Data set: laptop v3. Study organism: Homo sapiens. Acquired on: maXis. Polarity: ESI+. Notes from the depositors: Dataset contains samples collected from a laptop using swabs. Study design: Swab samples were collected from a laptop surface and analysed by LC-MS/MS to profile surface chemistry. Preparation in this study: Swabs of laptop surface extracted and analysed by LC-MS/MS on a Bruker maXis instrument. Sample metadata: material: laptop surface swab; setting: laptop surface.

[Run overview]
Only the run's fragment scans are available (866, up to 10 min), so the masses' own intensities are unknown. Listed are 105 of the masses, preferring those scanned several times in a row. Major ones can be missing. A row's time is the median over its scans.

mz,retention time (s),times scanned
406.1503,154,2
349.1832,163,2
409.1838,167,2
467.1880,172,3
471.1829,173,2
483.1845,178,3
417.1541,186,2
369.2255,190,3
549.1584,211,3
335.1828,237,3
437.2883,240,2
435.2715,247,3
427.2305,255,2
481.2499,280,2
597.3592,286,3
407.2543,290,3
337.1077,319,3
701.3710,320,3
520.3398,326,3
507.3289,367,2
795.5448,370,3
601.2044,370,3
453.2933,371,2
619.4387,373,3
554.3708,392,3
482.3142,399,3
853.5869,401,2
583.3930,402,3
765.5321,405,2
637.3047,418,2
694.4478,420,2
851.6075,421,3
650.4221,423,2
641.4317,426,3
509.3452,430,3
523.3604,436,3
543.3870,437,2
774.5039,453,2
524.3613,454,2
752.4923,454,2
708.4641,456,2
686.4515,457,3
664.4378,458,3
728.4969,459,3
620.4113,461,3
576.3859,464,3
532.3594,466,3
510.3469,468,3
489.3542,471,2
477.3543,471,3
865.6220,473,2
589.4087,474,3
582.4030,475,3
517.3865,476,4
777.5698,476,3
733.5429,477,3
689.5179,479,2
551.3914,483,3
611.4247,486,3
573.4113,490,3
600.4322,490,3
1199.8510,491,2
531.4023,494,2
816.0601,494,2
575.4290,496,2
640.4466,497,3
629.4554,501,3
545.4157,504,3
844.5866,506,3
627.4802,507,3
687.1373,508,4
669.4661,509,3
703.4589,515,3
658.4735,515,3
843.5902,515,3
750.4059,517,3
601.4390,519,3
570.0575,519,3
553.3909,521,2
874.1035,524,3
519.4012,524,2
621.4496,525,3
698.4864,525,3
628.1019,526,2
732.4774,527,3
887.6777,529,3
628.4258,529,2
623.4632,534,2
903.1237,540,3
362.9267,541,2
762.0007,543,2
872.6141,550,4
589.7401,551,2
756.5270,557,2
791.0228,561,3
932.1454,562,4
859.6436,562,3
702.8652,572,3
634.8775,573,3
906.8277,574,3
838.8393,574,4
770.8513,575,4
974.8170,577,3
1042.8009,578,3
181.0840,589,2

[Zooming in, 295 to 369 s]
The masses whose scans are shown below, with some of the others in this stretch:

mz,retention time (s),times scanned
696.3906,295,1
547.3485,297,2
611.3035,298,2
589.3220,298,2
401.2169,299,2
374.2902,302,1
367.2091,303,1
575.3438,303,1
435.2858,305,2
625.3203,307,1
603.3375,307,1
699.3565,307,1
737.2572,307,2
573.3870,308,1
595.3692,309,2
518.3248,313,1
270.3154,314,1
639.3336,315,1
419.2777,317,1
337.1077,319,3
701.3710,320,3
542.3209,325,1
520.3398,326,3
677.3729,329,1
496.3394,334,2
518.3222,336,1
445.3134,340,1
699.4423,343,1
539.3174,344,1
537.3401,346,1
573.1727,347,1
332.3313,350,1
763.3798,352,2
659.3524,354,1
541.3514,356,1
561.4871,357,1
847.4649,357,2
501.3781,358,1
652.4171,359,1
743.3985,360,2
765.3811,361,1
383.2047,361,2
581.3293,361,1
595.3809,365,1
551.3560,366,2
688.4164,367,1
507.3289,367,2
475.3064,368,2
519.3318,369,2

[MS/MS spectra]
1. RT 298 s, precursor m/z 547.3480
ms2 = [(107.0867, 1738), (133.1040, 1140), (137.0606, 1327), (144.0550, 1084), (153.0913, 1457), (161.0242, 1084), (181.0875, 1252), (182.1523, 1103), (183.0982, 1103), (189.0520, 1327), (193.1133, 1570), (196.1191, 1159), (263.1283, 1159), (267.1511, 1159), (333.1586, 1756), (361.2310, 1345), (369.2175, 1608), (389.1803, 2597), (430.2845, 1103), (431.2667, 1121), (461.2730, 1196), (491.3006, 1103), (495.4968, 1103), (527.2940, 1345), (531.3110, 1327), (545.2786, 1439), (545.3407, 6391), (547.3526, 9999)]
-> Small ions: 144.0550 C8H6N3+, 137.0606 C8H9O2+.

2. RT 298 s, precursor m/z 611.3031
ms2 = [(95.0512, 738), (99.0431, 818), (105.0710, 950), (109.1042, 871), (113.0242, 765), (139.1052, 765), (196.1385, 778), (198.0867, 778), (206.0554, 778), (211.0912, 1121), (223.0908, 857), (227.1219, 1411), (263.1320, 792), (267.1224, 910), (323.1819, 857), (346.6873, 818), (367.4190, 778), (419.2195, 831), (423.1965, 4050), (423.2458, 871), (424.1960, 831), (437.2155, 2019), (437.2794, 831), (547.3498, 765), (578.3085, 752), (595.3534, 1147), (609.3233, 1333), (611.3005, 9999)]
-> The ion is C29H48NaO12+. A better scan would help confirm this.

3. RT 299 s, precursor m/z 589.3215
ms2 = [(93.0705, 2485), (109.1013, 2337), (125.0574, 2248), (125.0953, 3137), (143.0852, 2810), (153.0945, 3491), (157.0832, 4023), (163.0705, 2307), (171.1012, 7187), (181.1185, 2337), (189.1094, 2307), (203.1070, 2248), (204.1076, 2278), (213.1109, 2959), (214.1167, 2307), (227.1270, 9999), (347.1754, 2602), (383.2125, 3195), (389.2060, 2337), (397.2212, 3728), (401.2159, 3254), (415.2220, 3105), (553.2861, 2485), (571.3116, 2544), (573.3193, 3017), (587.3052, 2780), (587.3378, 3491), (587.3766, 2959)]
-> The ion is C29H49O12+. A better scan would help confirm this.

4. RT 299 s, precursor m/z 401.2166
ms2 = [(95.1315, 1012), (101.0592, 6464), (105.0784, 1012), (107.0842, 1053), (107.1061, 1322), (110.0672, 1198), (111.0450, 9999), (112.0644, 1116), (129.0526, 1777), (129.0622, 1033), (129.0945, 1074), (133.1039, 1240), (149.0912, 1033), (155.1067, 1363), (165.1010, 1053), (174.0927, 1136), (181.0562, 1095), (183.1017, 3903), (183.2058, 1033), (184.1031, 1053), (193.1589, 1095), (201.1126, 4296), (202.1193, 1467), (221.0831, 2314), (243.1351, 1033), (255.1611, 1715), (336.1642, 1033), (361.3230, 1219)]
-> Tentative composition C20H33O8+. (p = 0.89).
Peak assignments:
201.1126 C10H17O4+
193.1589 C13H21O+
183.1017 C10H15O3+
155.1067 C9H15O2+
111.0450 C6H7O2+
101.0592 C5H9O2+

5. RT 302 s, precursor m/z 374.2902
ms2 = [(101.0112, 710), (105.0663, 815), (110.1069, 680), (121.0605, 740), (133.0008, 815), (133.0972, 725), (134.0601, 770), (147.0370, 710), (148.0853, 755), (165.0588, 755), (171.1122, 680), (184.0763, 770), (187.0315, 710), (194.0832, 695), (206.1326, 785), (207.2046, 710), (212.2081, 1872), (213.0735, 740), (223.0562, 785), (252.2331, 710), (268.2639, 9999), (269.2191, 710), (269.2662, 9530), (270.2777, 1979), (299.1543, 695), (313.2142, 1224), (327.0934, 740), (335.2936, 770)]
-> Tentative composition C20H40NO5+.

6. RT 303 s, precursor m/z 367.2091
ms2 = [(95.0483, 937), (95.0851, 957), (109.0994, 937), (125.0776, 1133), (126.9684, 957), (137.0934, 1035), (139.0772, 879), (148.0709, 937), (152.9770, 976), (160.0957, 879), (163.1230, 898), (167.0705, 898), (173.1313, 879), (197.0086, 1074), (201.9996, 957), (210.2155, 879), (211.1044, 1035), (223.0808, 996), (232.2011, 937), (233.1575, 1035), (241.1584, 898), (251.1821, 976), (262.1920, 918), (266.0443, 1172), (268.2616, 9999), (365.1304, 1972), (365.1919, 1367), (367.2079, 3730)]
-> Small ions: 163.1230 C10H15N2+, 95.0851 C7H11+.

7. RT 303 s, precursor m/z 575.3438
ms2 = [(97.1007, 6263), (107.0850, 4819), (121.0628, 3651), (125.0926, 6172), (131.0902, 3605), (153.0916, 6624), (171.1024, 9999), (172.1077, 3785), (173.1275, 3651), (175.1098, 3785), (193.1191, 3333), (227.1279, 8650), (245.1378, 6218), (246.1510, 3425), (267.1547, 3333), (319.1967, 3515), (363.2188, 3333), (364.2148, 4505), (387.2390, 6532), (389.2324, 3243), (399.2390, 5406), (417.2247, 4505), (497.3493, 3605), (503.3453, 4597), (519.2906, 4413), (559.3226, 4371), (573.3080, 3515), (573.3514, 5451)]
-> Tentative composition C29H51O11+. A better scan would help confirm this.

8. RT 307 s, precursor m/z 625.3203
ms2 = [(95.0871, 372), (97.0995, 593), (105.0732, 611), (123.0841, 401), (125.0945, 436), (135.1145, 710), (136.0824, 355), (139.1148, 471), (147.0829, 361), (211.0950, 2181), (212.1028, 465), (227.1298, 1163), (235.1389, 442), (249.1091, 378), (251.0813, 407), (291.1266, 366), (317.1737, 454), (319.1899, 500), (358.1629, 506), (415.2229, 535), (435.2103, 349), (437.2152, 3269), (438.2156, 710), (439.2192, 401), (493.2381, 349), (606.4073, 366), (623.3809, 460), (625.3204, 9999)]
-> Tentative composition C30H50NaO12+. A better scan would help confirm this. (p = 0.81).
Peak assignments:
625.3204 precursor
493.2381 C24H38NaO9+
358.1629 C17H26O8+•
319.1899 C19H27O4+
249.1091 C12H18NaO4+
125.0945 C6H14NaO+

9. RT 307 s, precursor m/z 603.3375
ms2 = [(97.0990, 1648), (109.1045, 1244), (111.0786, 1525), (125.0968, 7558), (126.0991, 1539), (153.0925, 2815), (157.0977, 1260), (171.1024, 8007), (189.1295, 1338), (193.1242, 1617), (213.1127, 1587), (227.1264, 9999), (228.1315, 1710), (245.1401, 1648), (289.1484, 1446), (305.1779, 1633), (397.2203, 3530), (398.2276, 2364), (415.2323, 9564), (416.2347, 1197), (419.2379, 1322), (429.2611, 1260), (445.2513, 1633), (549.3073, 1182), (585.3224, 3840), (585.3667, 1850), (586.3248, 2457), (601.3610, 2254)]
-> Tentative composition C30H51O12+. A better scan would help confirm this. (p = 0.83).
Peak assignments:
549.3073 C30H45O9+ loss of 3 H2O
415.2323 C21H35O8+
398.2276 C21H34O7+•
397.2203 C21H33O7+
227.1264 C12H19O4+
213.1127 C11H17O4+
171.1024 C9H15O3+
125.0968 C8H13O+

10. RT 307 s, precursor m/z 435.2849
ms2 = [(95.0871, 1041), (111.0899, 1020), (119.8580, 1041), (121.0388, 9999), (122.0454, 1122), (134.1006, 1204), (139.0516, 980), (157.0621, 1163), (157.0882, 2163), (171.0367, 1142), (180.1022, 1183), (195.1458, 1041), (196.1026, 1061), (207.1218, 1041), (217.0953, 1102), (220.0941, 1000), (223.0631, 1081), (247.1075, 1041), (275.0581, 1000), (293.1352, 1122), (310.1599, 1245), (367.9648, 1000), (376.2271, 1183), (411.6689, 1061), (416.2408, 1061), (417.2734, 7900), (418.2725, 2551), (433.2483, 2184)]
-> Tentative composition C24H39N2O5+. (p = 0.58).
Peak assignments:
417.2734 C24H37N2O4+ loss of H2O
247.1075 C13H15N2O3+
223.0631 C14H9NO2+•
207.1218 C9H19O5+
180.1022 C10H14NO2+
157.0882 C11H11N+•
122.0454 C3H8NO4+
121.0388 C6H5N2O+

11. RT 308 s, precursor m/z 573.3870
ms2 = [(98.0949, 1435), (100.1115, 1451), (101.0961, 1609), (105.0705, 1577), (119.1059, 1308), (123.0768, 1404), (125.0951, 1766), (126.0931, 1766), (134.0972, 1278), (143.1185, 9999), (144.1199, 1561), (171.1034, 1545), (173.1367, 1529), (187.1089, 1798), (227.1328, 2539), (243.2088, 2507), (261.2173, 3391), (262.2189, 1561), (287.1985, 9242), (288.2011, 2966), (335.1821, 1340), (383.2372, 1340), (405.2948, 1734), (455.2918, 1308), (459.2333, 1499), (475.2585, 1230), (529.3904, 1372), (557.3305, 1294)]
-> The ion at 287.1985 would be the monomer if this is a proton-bound dimer. Small ions: 143.1185 C7H15N2O+, 134.0972 C9H12N+, 119.1059 C6H15O2+, 105.0705 C8H9+, 100.1115 C6H14N+.

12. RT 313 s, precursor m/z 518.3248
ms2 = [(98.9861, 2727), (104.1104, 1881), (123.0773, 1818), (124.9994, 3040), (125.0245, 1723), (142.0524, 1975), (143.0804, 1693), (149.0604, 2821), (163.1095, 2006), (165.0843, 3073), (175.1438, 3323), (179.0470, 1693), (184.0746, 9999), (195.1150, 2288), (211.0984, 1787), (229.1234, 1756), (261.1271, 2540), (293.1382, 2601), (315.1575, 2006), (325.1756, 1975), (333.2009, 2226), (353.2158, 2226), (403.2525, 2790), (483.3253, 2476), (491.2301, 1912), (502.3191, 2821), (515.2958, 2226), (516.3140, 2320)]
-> Tentative composition C26H49NO7P+.

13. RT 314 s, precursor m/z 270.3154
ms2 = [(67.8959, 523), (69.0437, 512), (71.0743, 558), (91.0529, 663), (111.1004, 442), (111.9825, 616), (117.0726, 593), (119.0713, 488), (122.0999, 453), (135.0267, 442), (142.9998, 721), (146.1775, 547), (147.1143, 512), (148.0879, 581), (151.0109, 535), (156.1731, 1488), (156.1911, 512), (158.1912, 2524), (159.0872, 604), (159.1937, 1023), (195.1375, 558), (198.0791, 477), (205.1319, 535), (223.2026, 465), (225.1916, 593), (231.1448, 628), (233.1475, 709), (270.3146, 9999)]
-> The ion is C18H40N+.

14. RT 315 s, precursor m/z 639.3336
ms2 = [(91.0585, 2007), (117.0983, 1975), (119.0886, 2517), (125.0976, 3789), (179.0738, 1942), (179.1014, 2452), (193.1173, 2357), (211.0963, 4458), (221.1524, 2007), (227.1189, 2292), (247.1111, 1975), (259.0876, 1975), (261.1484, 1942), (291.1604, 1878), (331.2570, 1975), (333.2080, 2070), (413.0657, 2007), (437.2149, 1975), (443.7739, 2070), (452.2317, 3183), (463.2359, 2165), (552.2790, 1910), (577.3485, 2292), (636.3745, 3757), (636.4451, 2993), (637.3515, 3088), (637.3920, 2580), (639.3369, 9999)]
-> Tentative composition C31H52NaO12+. Another ion of the same compound would help confirm this. Some main peaks are unassigned, so the spectrum may be mixed.

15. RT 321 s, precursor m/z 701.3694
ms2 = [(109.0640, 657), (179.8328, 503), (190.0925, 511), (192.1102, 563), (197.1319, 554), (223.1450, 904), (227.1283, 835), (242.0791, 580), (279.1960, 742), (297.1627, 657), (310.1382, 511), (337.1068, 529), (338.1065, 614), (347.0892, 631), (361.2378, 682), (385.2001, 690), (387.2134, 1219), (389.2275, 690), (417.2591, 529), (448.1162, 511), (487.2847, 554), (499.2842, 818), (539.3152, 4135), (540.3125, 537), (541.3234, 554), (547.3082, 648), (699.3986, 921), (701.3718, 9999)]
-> Mass differences fit C6H10O5 to 539.3152. Candidate ion formulas, none certain: C30H57N2O16+, score 0.11.

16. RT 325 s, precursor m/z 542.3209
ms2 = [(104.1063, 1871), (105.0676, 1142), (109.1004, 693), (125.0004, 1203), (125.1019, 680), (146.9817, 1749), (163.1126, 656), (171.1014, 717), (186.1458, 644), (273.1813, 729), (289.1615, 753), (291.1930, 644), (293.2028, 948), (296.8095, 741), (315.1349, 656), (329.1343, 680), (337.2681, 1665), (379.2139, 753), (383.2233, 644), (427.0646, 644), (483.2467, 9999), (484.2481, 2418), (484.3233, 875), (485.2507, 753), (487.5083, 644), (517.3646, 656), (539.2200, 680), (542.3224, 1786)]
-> A weak lead: LPC 18:2, C26H50NO7P, [M+Na]+. (p = 0.58).
Peak assignments:
542.3224 precursor
483.2467 C23H41NaO7P+ loss of C3H9N
291.1930 C16H28NaO3+
273.1813 C16H26NaO2+
171.1014 C9H15O3+
163.1126 C11H15O+
146.9817 C2H5NaO4P+
109.1004 C8H13+
104.1063 C5H14NO+

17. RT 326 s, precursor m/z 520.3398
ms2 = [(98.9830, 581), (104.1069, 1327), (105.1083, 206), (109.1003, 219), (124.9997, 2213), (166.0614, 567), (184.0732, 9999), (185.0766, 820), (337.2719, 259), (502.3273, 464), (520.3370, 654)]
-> Elutes with scan 16, and the two masses fit one molecule, C26H50NO7P, as [M+Na]+ there and [M+H]+ here. [M+H]+ of LPC 18:2, C26H50NO7P (rule-based lipid annotation).
Peak assignments:
520.3370 precursor
502.3273 C26H49NO6P+ loss of H2O
184.0732 C5H15NO4P+
124.9997 C2H6O4P+
104.1069 C5H14NO+

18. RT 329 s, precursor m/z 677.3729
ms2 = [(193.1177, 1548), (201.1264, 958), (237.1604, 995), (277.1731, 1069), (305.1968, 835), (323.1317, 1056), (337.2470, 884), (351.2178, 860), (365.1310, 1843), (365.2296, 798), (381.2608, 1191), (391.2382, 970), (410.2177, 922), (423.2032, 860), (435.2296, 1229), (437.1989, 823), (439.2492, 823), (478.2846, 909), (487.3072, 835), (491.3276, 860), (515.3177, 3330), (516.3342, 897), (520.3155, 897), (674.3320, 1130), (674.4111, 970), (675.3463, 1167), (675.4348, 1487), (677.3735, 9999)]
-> Tentative composition C31H58NaO14+. A better scan would help confirm this.

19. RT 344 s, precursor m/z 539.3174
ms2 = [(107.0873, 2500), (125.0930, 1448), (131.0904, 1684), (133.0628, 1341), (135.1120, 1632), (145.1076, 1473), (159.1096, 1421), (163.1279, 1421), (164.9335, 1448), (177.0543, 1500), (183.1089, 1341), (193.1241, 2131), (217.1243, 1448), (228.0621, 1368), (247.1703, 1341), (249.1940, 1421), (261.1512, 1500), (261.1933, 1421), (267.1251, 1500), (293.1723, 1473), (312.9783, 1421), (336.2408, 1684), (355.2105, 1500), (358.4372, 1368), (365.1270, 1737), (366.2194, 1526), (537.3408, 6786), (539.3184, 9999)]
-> Small ions: 145.1076 C5H13N4O+, 135.1120 C5H15N2O2+.

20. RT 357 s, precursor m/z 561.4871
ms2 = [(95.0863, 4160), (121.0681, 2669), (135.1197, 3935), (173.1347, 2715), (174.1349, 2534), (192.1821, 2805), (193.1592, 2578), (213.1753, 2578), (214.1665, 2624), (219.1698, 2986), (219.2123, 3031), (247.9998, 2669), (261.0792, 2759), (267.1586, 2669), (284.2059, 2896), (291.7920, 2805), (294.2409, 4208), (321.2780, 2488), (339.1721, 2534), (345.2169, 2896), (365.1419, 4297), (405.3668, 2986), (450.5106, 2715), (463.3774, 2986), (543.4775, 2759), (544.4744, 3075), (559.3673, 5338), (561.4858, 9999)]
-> Tentative composition C36H65O4+. Some main peaks are unassigned, so the spectrum may be mixed.

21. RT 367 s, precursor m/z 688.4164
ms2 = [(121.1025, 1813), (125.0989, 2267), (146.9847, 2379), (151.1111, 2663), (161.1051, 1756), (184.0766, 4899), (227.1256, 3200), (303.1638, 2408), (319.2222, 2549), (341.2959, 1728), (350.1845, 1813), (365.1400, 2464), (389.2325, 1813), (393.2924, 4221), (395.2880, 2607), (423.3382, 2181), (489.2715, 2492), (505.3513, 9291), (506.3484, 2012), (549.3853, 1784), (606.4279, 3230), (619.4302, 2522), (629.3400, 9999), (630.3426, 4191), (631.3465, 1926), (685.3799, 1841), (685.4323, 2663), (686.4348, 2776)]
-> Likely the lipid PC 25:1;O2 (C33H64NO10P, [M+Na]+). (p = 0.82).
Peak assignments:
629.3400 C30H55NaO10P+ loss of C3H9N
619.4302 C33H64O8P+ loss of NNaO2
350.1845 C17H30NNaO3P+
319.2222 C18H32NaO3+
227.1256 C10H20NaO4+
184.0766 C12H10NO+
151.1111 C10H15O+
146.9847 C4H4O4P+

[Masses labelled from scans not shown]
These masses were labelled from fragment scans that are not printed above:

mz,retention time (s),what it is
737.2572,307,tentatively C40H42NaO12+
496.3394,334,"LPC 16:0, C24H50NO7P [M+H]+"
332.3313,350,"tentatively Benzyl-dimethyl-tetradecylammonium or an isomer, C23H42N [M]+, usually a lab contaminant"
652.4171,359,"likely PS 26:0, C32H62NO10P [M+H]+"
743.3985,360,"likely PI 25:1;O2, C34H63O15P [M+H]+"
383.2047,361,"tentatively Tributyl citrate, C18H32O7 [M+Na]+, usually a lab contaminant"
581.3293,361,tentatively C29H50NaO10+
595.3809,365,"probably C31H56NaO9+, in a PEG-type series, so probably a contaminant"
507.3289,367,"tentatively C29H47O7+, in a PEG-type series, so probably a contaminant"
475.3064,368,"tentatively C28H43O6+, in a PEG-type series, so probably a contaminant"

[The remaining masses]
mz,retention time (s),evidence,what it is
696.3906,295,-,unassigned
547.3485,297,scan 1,unassigned
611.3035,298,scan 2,probably C29H48NaO12+
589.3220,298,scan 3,probably C29H49O12+
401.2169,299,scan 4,tentatively C20H33O8+
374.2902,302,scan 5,tentatively C20H40NO5+
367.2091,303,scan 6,unassigned
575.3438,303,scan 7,tentatively C29H51O11+
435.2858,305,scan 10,tentatively C24H39N2O5+
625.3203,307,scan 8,tentatively C30H50NaO12+
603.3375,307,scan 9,tentatively C30H51O12+
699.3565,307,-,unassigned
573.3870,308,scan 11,unassigned
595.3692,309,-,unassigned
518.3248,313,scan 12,tentatively C26H49NO7P+
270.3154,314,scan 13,probably C18H40N+
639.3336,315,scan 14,tentatively C31H52NaO12+ (the spectrum may be mixed)
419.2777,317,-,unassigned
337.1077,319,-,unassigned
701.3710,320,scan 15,unassigned
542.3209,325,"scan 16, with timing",probably [M+Na]+ of the molecule that gives 520.3398 (LPC 18:2)
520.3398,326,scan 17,"LPC 18:2, C26H50NO7P [M+H]+"
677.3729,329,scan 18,tentatively C31H58NaO14+
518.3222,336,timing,probably [M+Na]+ of the molecule that gives 496.3394 (LPC 16:0)
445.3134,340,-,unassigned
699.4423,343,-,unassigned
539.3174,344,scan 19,unassigned
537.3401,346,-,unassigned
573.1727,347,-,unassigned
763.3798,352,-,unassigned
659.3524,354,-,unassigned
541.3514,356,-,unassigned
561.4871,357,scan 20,tentatively C36H65O4+ (the spectrum may be mixed)
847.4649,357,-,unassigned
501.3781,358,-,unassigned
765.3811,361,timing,probably [M+Na]+ of the molecule that gives 743.3985 (likely PI 25:1;O2)
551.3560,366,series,"likely a PEG-type polymer or detergent, one of a series with steps of C2H4O"
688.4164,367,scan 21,"likely PC 25:1;O2, C33H64NO10P [M+Na]+"
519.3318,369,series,"likely a PEG-type polymer or detergent, one of a series with steps of C2H4O"

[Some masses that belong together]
- At 326 s, 2 masses probably come from one molecule, LPC 18:2 (C26H50NO7P): 520.3398 [M+H]+ and 542.3209 [M+Na]+.
- At 334 s, 2 masses probably come from one molecule, LPC 16:0 (C24H50NO7P): 496.3394 [M+H]+ and 518.3222 [M+Na]+.
- At 360 s, 2 masses probably come from one molecule, likely PI 25:1;O2 (C34H63O15P): 743.3985 [M+H]+ and 765.3811 [M+Na]+.